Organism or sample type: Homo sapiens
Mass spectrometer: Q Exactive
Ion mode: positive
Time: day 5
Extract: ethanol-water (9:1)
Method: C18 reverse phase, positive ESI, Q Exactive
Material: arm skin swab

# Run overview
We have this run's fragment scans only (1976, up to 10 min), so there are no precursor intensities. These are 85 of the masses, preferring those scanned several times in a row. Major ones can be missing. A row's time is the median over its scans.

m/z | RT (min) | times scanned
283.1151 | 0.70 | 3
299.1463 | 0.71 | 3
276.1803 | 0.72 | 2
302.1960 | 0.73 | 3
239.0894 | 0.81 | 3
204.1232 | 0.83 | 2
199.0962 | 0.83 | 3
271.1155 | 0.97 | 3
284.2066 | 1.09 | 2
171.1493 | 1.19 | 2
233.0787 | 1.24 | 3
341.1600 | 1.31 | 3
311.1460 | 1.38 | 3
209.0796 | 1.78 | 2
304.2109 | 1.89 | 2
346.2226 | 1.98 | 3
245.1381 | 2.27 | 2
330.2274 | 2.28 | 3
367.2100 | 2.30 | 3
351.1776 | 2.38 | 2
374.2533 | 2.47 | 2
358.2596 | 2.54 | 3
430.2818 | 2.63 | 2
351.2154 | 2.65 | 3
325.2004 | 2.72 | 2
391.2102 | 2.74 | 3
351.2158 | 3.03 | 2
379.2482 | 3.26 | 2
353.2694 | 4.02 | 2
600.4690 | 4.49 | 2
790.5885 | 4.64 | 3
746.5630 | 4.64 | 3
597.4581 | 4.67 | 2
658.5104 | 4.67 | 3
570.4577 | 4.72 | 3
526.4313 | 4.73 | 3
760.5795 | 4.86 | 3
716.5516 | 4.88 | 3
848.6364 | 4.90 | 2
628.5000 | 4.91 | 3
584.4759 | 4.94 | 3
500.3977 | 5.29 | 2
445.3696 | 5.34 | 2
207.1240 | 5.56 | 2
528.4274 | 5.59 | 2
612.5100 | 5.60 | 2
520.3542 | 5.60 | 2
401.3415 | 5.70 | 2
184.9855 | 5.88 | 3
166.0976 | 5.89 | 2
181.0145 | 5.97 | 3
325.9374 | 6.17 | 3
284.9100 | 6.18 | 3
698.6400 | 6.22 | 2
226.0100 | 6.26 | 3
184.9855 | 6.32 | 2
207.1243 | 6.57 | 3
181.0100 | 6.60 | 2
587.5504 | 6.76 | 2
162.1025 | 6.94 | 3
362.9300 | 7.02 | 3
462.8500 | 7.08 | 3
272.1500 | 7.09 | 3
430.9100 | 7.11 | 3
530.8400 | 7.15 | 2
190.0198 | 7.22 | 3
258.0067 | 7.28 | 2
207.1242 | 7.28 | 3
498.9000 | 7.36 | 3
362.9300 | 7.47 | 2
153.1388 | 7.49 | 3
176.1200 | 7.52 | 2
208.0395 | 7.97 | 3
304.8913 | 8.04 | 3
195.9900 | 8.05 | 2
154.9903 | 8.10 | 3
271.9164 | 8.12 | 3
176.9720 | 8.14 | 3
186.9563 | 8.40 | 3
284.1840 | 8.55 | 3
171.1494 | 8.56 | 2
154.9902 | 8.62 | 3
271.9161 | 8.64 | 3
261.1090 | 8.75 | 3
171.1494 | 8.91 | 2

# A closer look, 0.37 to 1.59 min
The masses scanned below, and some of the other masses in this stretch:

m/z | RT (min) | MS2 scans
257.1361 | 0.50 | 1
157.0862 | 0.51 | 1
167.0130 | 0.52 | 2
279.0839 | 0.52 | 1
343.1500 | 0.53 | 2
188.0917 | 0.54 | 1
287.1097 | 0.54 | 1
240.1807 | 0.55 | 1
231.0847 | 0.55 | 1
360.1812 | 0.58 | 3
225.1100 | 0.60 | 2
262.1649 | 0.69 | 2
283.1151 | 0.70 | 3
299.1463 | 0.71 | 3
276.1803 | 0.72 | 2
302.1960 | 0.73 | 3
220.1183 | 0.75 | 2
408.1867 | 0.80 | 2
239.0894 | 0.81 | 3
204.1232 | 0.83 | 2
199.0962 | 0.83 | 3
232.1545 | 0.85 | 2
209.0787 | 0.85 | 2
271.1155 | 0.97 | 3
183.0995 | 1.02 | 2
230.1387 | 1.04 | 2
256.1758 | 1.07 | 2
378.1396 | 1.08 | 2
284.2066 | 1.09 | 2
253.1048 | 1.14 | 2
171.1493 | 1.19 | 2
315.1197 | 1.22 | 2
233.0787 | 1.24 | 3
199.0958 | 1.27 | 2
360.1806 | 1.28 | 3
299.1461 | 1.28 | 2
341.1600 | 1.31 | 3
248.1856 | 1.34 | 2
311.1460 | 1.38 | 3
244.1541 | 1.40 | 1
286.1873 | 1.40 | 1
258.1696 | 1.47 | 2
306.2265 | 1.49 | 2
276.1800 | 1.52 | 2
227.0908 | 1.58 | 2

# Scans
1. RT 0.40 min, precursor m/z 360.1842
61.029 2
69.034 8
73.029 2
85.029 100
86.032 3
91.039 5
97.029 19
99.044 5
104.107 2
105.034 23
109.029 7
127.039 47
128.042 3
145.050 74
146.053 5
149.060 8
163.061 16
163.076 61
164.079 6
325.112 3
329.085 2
Likely formula C13H26O10 ([M+NH4]+, ion C13H30NO10+). This scan alone may not settle the call. Confidence 0.70.
Assigned peaks:
  m/z 163.076 C10H11O2+
  m/z 163.061 C6H11O5+
  m/z 149.060 C9H9O2+
  m/z 145.050 C6H9O4+
  m/z 127.039 C6H7O3+
  m/z 109.029 C6H5O2+
  m/z 105.034 C7H5O+
  m/z 99.044 C5H7O2+
  m/z 97.029 C5H5O2+
  m/z 91.039 C3H7O3+
  m/z 85.029 C4H5O2+
  m/z 69.034 C4H5O+

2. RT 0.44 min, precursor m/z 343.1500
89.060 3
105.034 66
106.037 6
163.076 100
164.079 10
Tentative formulas, best first: C15H23N2O7+ 0.37. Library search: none.

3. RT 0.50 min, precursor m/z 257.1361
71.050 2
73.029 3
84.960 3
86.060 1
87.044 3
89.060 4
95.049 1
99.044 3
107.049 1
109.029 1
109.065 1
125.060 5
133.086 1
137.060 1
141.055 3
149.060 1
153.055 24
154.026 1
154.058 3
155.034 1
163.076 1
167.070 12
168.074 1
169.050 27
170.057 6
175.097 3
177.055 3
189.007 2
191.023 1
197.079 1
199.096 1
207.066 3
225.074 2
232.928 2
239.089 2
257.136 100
Low-mass fragments fit 89.060 C4H9O2+, 87.044 C4H7O2+, 73.029 C3H5O2+. Formula: undetermined. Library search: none.

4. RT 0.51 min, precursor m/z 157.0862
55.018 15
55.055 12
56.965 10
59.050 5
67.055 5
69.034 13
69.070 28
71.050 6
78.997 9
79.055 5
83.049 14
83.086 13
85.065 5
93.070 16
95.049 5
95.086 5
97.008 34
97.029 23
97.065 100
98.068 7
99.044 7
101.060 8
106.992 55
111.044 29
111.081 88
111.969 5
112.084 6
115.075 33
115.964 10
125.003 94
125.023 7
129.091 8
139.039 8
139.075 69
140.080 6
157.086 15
Likely formula C8H12O3 ([M+H]+, ion C8H13O3+). Confidence 0.76.
Ranked candidates for C8H12O3 [M+H]+:
  6-(2-oxopropyl)oxan-2-one, CC(=O)CC1CCCC(=O)O1: 4%
  5-butanoyloxolan-2-one, CCCC(=O)C1CCC(=O)O1: 4%
  3-(3-oxobutyl)oxolan-2-one, CC(=O)CCC1CCOC1=O: 3%
  none of these: 89%
Assigned peaks:
  m/z 157.086 C8H13O3+ precursor
  m/z 139.075 C8H11O2+ loss of H2O
  m/z 129.091 C7H13O2+ loss of CO
  m/z 115.075 C6H11O2+ loss of C2H2O
  m/z 111.081 C7H11O+ loss of CH2O2
  m/z 111.044 C6H7O2+ loss of C2H6O
  m/z 101.060 C5H9O2+ loss of C3H4O
  m/z 99.044 C5H7O2+ loss of C3H6O
  m/z 97.065 C6H9O+ loss of C2H4O2
  m/z 97.029 C5H5O2+ loss of C3H8O
  m/z 95.086 C7H11+ loss of CH2O3
  m/z 95.049 C6H7O+ loss of C2H6O2
  m/z 93.070 C7H9+ loss of CH2O2 + H2O
  m/z 85.065 C5H9O+ loss of C3H4O2
  m/z 83.086 C6H11+ loss of C2H2O3
  m/z 83.049 C5H7O+ loss of C3H6O2
  m/z 79.055 C6H7+ loss of C2H6O3
  m/z 71.050 C4H7O+ loss of C4H6O2
  m/z 69.070 C5H9+ loss of C3H4O3
  m/z 69.034 C4H5O+ loss of C4H8O2
  m/z 67.055 C5H7+ loss of C3H6O3
  m/z 59.050 C3H7O+ loss of C5H6O2
  m/z 55.055 C4H7+ loss of C4H6O3
  m/z 55.018 C3H3O+ loss of C5H10O2

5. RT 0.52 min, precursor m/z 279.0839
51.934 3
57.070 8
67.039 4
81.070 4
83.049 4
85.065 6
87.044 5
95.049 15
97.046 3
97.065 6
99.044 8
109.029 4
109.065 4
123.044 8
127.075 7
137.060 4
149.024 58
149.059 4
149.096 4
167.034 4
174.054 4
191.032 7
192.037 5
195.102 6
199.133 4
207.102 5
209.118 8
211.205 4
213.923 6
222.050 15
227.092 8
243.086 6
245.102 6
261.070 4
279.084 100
Best ion formula, uncertain: C12H16NaO6+. Confidence 0.87.
Ranked candidates for C12H16O6 [M+Na]+:
  phenylglucoside, OCC1OC(Oc2ccccc2)C(O)C(O)C1O: 25%
  2-(hydroxymethyl)-5-(4-methoxyphenoxy)oxolane-3,4-diol, COc1ccc(OC2OC(CO)C(O)C2O)cc1: 7%
  2-(hydroxymethyl)-5-(2-methoxyphenoxy)oxolane-3,4-diol, COc1ccccc1OC1OC(CO)C(O)C1O: 4%
  2-(hydroxymethyl)-5-(3-methoxyphenoxy)oxolane-3,4-diol, COc1cccc(OC2OC(CO)C(O)C2O)c1: 3%
  none of these: 61%
Assigned peaks:
  m/z 279.084 C12H16NaO6+ precursor
  m/z 243.086 C11H15O6+ loss of CHNa
  m/z 227.092 C11H15O5+ loss of CHNaO
  m/z 222.050 C9H11NaO5+•
  m/z 195.102 C11H15O3+ loss of CHNaO3
  m/z 191.032 C8H8NaO4+ loss of C4H8O2
  m/z 167.034 C8H7O4+ loss of C4H9NaO2
  m/z 149.096 C10H13O+ loss of C2H3NaO5
  m/z 149.059 C9H9O2+ loss of C3H7NaO4
  m/z 149.024 C8H5O3+
  m/z 137.060 C8H9O2+ loss of C4H7NaO4
  m/z 127.075 C7H11O2+ loss of C5H5NaO4
  m/z 123.044 C7H7O2+ loss of C5H9NaO4
  m/z 109.065 C7H9O+ loss of C5H7NaO5
  m/z 109.029 C6H5O2+ loss of C6H11NaO4
  m/z 99.044 C5H7O2+ loss of C7H9NaO4
  m/z 97.065 C6H9O+ loss of C6H7NaO5
  m/z 95.049 C6H7O+ loss of C6H9NaO5
  m/z 87.044 C4H7O2+ loss of C8H9NaO4
  m/z 85.065 C5H9O+ loss of C7H7NaO5
  m/z 83.049 C5H7O+ loss of C7H9NaO5
  m/z 81.070 C6H9+ loss of C6H7NaO6
  m/z 57.070 C4H9+

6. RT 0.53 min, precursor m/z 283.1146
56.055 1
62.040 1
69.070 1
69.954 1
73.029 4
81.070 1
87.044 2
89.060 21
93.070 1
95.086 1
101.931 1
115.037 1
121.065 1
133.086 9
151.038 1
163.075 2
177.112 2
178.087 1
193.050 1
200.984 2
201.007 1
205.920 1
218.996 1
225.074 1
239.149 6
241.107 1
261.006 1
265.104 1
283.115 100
Best ion formula, uncertain: C12H20NaO6+. Confidence 0.52.
Assigned peaks:
  m/z 283.115 C12H20NaO6+ precursor
  m/z 265.104 C12H18NaO5+ loss of H2O
  m/z 241.107 C12H17O5+
  m/z 225.074 C9H14NaO5+ loss of C3H6O
  m/z 177.112 C8H17O4+ loss of C4H3NaO2
  m/z 163.075 C10H11O2+
  m/z 133.086 C6H13O3+ loss of C6H7NaO3
  m/z 121.065 C8H9O+
  m/z 115.037 C3H8NaO3+ loss of C9H12O3
  m/z 95.086 C7H11+ loss of C5H9NaO6
  m/z 93.070 C7H9+ loss of C5H11NaO6
  m/z 89.060 C4H9O2+ loss of C8H11NaO4
  m/z 87.044 C4H7O2+ loss of C8H13NaO4
  m/z 81.070 C6H9+
  m/z 73.029 C3H5O2+

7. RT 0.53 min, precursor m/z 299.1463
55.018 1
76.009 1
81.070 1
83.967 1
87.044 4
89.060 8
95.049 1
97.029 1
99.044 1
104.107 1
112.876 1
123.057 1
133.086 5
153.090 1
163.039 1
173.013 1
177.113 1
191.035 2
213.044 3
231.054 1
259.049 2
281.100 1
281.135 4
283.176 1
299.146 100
Likely formula C13H24O6 ([M+Na]+, ion C13H24NaO6+). This scan alone may not settle the call. Confidence 0.71.
Assigned peaks:
  m/z 299.146 C13H24NaO6+ precursor
  m/z 281.135 C13H22NaO5+ loss of H2O
  m/z 177.113 C8H17O4+ loss of C5H7NaO2
  m/z 153.090 C9H13O2+
  m/z 133.086 C6H13O3+ loss of C7H11NaO3
  m/z 99.044 C5H7O2+
  m/z 97.029 C5H5O2+
  m/z 95.049 C6H7O+
  m/z 89.060 C4H9O2+
  m/z 87.044 C4H7O2+
  m/z 81.070 C6H9+
  m/z 55.018 C3H3O+

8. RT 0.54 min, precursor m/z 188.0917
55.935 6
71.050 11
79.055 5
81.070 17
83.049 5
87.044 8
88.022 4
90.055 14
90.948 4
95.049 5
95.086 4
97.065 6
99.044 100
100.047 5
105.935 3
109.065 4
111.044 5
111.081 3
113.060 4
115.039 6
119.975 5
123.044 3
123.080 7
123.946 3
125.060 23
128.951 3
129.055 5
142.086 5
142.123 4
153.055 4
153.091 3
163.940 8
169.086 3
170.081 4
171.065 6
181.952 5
Tentatively 2-(4-oxopentanoylamino)propanoic acid, CC(=O)CCC(=O)NC(C)C(=O)O (C8H13NO4, [M+H]+). Confidence 0.60.
Ranked candidates for C8H13NO4 [M+H]+:
  2-(4-oxopentanoylamino)propanoic acid, CC(=O)CCC(=O)NC(C)C(=O)O: 60%
  none of these: 40%
Assigned peaks:
  m/z 171.065 C8H11O4+ loss of NH3
  m/z 170.081 C8H12NO3+ loss of H2O
  m/z 153.055 C8H9O3+ loss of H2O + NH3
  m/z 142.086 C7H12NO2+ loss of CH2O2
  m/z 129.055 C6H9O3+ loss of C2H5NO
  m/z 125.060 C7H9O2+ loss of CH5NO2
  m/z 115.039 C5H7O3+ loss of C3H7NO
  m/z 111.044 C6H7O2+ loss of C2H7NO2
  m/z 109.065 C7H9O+ loss of CH5NO3
  m/z 99.044 C5H7O2+ loss of C3H7NO2
  m/z 97.065 C6H9O+ loss of C2H5NO3
  m/z 95.086 C7H11+ loss of CH3NO4
  m/z 95.049 C6H7O+ loss of C2H7NO3
  m/z 90.055 C3H8NO2+ loss of C5H6O2
  m/z 87.044 C4H7O2+ loss of C4H7NO2
  m/z 83.049 C5H7O+ loss of C3H7NO3
  m/z 81.070 C6H9+ loss of C2H5NO4
  m/z 79.055 C6H7+ loss of C2H7NO4
  m/z 71.050 C4H7O+ loss of C4H7NO3

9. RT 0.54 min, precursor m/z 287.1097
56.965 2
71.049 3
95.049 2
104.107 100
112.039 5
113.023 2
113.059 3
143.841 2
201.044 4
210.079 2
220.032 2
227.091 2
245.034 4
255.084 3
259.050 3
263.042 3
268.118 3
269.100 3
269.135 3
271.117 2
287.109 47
Low-mass fragments fit 112.039 C5H6NO2+, 104.107 C5H14NO+. Often a marker: 104.107 (choline); isomers are possible. Formula: undetermined. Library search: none.

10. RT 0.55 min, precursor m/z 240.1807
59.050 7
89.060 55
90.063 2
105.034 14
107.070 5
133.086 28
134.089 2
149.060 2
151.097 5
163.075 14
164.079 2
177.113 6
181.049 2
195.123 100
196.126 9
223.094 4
[M+NH4]+ of C10H22O5, probably 3,6,9,12-Tetraoxatetradecan-1-ol, CCOCCOCCOCCOCCO. Confidence 0.72. Likely class: Organooxygen compounds.
Ranked candidates for C10H22O5 [M+NH4]+:
  3,6,9,12-Tetraoxatetradecan-1-ol, CCOCCOCCOCCOCCO: 72%
  none of these: 28%
Assigned peaks:
  m/z 195.123 C8H19O5+ loss of C2H7N
  m/z 177.113 C8H17O4+
  m/z 151.097 C6H15O4+ loss of C4H11NO
  m/z 107.070 C4H11O3+ loss of C6H15NO2
  m/z 89.060 C4H9O2+
  m/z 59.050 C3H7O+

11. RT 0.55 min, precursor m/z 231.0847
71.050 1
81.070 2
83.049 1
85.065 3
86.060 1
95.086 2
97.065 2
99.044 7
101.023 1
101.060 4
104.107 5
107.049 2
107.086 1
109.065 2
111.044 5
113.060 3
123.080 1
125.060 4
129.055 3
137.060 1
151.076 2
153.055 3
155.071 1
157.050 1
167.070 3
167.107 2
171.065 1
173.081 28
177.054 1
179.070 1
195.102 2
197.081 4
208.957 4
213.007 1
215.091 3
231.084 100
Best ion formula, uncertain: C8H16NaO6+. This scan alone may not settle the call. Confidence 0.72.
Assigned peaks:
  m/z 231.084 C8H16NaO6+ precursor
  m/z 173.081 C8H13O4+
  m/z 171.065 C8H11O4+
  m/z 157.050 C7H9O4+
  m/z 155.071 C8H11O3+
  m/z 153.055 C8H9O3+
  m/z 137.060 C8H9O2+
  m/z 129.055 C6H9O3+
  m/z 125.060 C7H9O2+
  m/z 123.080 C8H11O+
  m/z 113.060 C6H9O2+
  m/z 111.044 C6H7O2+
  m/z 109.065 C7H9O+
  m/z 107.049 C7H7O+
  m/z 101.060 C5H9O2+ loss of C3H7NaO4
  m/z 101.023 C4H5O3+
  m/z 99.044 C5H7O2+
  m/z 97.065 C6H9O+
  m/z 95.086 C7H11+
  m/z 85.065 C5H9O+ loss of C3H7NaO5
  m/z 83.049 C5H7O+
  m/z 81.070 C6H9+
  m/z 71.050 C4H7O+ loss of C4H9NaO5

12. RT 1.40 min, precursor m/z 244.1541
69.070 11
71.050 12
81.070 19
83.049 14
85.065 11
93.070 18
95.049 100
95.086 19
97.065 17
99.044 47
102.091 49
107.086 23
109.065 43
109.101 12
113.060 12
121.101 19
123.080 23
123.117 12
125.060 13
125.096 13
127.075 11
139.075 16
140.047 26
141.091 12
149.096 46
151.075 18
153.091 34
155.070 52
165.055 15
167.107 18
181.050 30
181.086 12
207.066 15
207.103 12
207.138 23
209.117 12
The ion is C12H22NO4+. This scan alone may not settle the call. Confidence 0.97.
Assigned peaks:
  m/z 209.117 C12H17O3+ loss of H2O + NH3
  m/z 181.086 C10H13O3+
  m/z 167.107 C10H15O2+ loss of C2H7NO2
  m/z 155.070 C8H11O3+ loss of C4H11NO
  m/z 153.091 C9H13O2+ loss of C3H9NO2
  m/z 151.075 C9H11O2+
  m/z 149.096 C10H13O+
  m/z 141.091 C8H13O2+ loss of C4H9NO2
  m/z 140.047 C7H8O3+•
  m/z 139.075 C8H11O2+ loss of C4H11NO2
  m/z 127.075 C7H11O2+ loss of C5H11NO2
  m/z 125.096 C8H13O+ loss of C4H9NO3
  m/z 125.060 C7H9O2+ loss of C5H13NO2
  m/z 123.117 C9H15+ loss of C3H7NO4
  m/z 123.080 C8H11O+ loss of C4H11NO3
  m/z 121.101 C9H13+ loss of C3H9NO4
  m/z 113.060 C6H9O2+ loss of C6H13NO2
  m/z 109.101 C8H13+ loss of C4H9NO4
  m/z 109.065 C7H9O+ loss of C5H13NO3
  m/z 107.086 C8H11+ loss of C4H11NO4
  m/z 99.044 C5H7O2+ loss of C7H15NO2
  m/z 97.065 C6H9O+ loss of C6H13NO3
  m/z 95.086 C7H11+ loss of C5H11NO4
  m/z 95.049 C6H7O+ loss of C6H15NO3
  m/z 93.070 C7H9+ loss of C5H13NO4
  m/z 85.065 C5H9O+ loss of C7H13NO3
  m/z 83.049 C5H7O+ loss of C7H15NO3
  m/z 81.070 C6H9+ loss of C6H13NO4
  m/z 71.050 C4H7O+ loss of C8H15NO3
  m/z 69.070 C5H9+ loss of C7H13NO4

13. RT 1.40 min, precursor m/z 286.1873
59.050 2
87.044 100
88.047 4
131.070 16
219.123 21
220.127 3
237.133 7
Likely formula C11H24O7 ([M+NH4]+, ion C11H28NO7+). This scan alone may not settle the call. Confidence 0.73.
Ranked candidates for C11H24O7 [M+NH4]+:
  COC(O)COCCOCCOCCOCCO: 19%
  none of these: 81%
Assigned peaks:
  m/z 237.133 C10H21O6+
  m/z 219.123 C10H19O5+
  m/z 131.070 C6H11O3+
  m/z 87.044 C4H7O2+

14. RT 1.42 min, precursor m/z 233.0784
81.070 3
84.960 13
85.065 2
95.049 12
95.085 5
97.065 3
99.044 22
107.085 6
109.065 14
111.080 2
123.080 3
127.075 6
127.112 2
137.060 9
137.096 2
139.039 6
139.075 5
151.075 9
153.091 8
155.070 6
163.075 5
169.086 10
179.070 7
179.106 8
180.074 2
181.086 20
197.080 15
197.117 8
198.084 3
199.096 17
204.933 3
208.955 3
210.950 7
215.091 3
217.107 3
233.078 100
Best ion formula, uncertain: C11H14NaO4+. This scan alone may not settle the call. Confidence 0.87.
Assigned peaks:
  m/z 233.078 C11H14NaO4+ precursor
  m/z 197.080 C10H13O4+ loss of CHNa
  m/z 181.086 C10H13O3+ loss of CHNaO
  m/z 179.070 C10H11O3+ loss of CH3NaO
  m/z 169.086 C9H13O3+ loss of C2HNaO
  m/z 163.075 C10H11O2+ loss of CH3NaO2
  m/z 155.070 C8H11O3+ loss of C3H3NaO
  m/z 153.091 C9H13O2+ loss of C2HNaO2
  m/z 151.075 C9H11O2+ loss of C2H3NaO2
  m/z 139.075 C8H11O2+ loss of C3H3NaO2
  m/z 139.039 C7H7O3+ loss of C4H7NaO
  m/z 137.096 C9H13O+ loss of C2HNaO3
  m/z 137.060 C8H9O2+ loss of C3H5NaO2
  m/z 127.075 C7H11O2+ loss of C4H3NaO2
  m/z 123.080 C8H11O+ loss of C3H3NaO3
  m/z 111.080 C7H11O+ loss of C4H3NaO3
  m/z 109.065 C7H9O+ loss of C4H5NaO3
  m/z 107.085 C8H11+ loss of C3H3NaO4
  m/z 99.044 C5H7O2+ loss of C6H7NaO2
  m/z 97.065 C6H9O+ loss of C5H5NaO3
  m/z 95.085 C7H11+ loss of C4H3NaO4
  m/z 95.049 C6H7O+ loss of C5H7NaO3
  m/z 85.065 C5H9O+ loss of C6H5NaO3
  m/z 81.070 C6H9+ loss of C5H5NaO4

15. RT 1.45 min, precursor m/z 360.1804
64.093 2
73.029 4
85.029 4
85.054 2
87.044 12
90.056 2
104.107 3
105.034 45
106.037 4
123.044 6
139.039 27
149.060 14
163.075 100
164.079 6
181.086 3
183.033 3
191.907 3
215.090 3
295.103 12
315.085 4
[M+NH4]+ of C20H22O5; a weak lead is Di(propylene glycol) dibenzoate, CC(COCC(C)OC(=O)c1ccccc1)OC(=O)c1ccccc1 or something close to it. Confidence 0.64. Likely class: Benzene and substituted derivatives.
Ranked candidates for C20H22O5 [M+NH4]+:
  Di(propylene glycol) dibenzoate, CC(COCC(C)OC(=O)c1ccccc1)OC(=O)c1ccccc1: 44%
  2-(2-benzoyloxypropoxy)propyl benzoate, CC(COC(=O)c1ccccc1)OCC(C)OC(=O)c1ccccc1: 16%
  2-(1-benzoyloxypropan-2-yloxy)propyl benzoate, CC(COC(=O)c1ccccc1)OC(C)COC(=O)c1ccccc1: 10%
  3-(3-benzoyloxypropoxy)propyl benzoate, O=C(OCCCOCCCOC(=O)c1ccccc1)c1ccccc1: 8%
  none of these: 22%
Assigned peaks:
  m/z 163.075 C10H11O2+ loss of C10H15NO3
  m/z 149.060 C9H9O2+
  m/z 139.039 C7H7O3+
  m/z 123.044 C7H7O2+
  m/z 105.034 C7H5O+
  m/z 87.044 C4H7O2+
  m/z 85.029 C4H5O2+
  m/z 73.029 C3H5O2+

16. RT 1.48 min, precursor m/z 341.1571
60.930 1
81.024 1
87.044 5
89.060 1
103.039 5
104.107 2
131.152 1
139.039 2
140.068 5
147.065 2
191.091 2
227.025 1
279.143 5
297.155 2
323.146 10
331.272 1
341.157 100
Precursor loses H2O to 323.146. Low-mass fragments fit 104.107 C5H14NO+, 103.039 C4H7O3+, 89.060 C4H9O2+, 87.044 C4H7O2+. Often a marker: 104.107 (choline); isomers are possible. Tentative formulas, best first: C12H25N2O9+ 0.13. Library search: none.

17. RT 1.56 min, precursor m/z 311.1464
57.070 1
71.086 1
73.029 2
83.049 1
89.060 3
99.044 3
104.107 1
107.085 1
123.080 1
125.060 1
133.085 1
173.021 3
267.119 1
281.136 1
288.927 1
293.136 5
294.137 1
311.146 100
Likely formula C14H24O6 ([M+Na]+, ion C14H24NaO6+). Confidence 0.85.
Assigned peaks:
  m/z 311.146 C14H24NaO6+ precursor
  m/z 293.136 C14H22NaO5+ loss of H2O
  m/z 281.136 C13H22NaO5+ loss of CH2O
  m/z 267.119 C12H20NaO5+ loss of C2H4O
  m/z 133.085 C6H13O3+ loss of C8H11NaO3
  m/z 125.060 C7H9O2+ loss of C7H15NaO4
  m/z 123.080 C8H11O+ loss of C6H13NaO5
  m/z 107.085 C8H11+
  m/z 99.044 C5H7O2+
  m/z 89.060 C4H9O2+
  m/z 83.049 C5H7O+
  m/z 73.029 C3H5O2+
  m/z 71.086 C5H11+
  m/z 57.070 C4H9+

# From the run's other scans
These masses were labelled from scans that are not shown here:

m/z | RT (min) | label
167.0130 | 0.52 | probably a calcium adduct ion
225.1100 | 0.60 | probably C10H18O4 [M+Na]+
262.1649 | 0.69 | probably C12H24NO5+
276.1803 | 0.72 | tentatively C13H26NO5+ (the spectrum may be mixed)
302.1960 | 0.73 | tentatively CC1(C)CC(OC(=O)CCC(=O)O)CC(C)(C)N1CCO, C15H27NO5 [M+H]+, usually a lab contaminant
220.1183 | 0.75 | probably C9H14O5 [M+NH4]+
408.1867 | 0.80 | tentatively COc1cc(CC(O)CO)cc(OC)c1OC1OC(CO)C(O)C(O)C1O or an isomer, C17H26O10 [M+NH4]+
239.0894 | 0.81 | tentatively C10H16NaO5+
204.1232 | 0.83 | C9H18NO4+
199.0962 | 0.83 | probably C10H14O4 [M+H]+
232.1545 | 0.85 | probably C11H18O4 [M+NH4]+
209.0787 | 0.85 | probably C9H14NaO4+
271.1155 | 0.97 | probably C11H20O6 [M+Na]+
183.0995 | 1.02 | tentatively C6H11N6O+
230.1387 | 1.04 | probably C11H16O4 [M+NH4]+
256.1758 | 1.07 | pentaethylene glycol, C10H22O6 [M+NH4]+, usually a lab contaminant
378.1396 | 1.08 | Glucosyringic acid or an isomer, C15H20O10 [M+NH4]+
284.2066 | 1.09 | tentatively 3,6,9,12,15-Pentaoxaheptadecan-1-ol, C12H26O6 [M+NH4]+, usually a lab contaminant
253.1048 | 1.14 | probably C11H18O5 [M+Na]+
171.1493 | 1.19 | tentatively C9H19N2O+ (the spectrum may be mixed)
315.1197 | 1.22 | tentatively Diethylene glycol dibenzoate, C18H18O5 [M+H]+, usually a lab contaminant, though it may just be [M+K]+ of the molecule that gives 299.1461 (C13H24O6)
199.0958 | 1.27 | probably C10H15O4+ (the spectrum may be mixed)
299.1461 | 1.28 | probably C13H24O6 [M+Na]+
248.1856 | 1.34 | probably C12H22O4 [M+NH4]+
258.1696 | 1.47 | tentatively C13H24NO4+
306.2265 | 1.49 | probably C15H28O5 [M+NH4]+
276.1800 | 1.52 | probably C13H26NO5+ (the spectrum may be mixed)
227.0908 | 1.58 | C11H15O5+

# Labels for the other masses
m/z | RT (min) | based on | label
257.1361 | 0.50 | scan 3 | not assigned
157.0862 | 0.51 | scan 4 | probably C8H12O3 [M+H]+
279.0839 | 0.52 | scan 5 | tentatively C12H16NaO6+
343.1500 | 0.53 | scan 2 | not assigned
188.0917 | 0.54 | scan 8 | tentatively 2-(4-oxopentanoylamino)propanoic acid, C8H13NO4 [M+H]+
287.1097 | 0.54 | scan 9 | not assigned
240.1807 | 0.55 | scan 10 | likely 3,6,9,12-Tetraoxatetradecan-1-ol, C10H22O5 [M+NH4]+, usually a lab contaminant
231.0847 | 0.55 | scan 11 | tentatively C8H16NaO6+
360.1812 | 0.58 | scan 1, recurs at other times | probably C13H26O10 [M+NH4]+ (perhaps background, or a peak's tail)
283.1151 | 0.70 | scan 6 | tentatively C12H20NaO6+
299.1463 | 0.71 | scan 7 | probably C13H24O6 [M+Na]+
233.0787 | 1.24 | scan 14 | tentatively C11H14NaO4+
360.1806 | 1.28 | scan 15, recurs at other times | tentatively Di(propylene glycol) dibenzoate or an isomer, C20H22O5 [M+NH4]+, usually a lab contaminant (perhaps background, or a peak's tail)
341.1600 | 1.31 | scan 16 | not assigned
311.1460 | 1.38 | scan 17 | probably C14H24O6 [M+Na]+
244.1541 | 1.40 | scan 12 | probably C12H22NO4+
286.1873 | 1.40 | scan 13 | probably C11H24O7 [M+NH4]+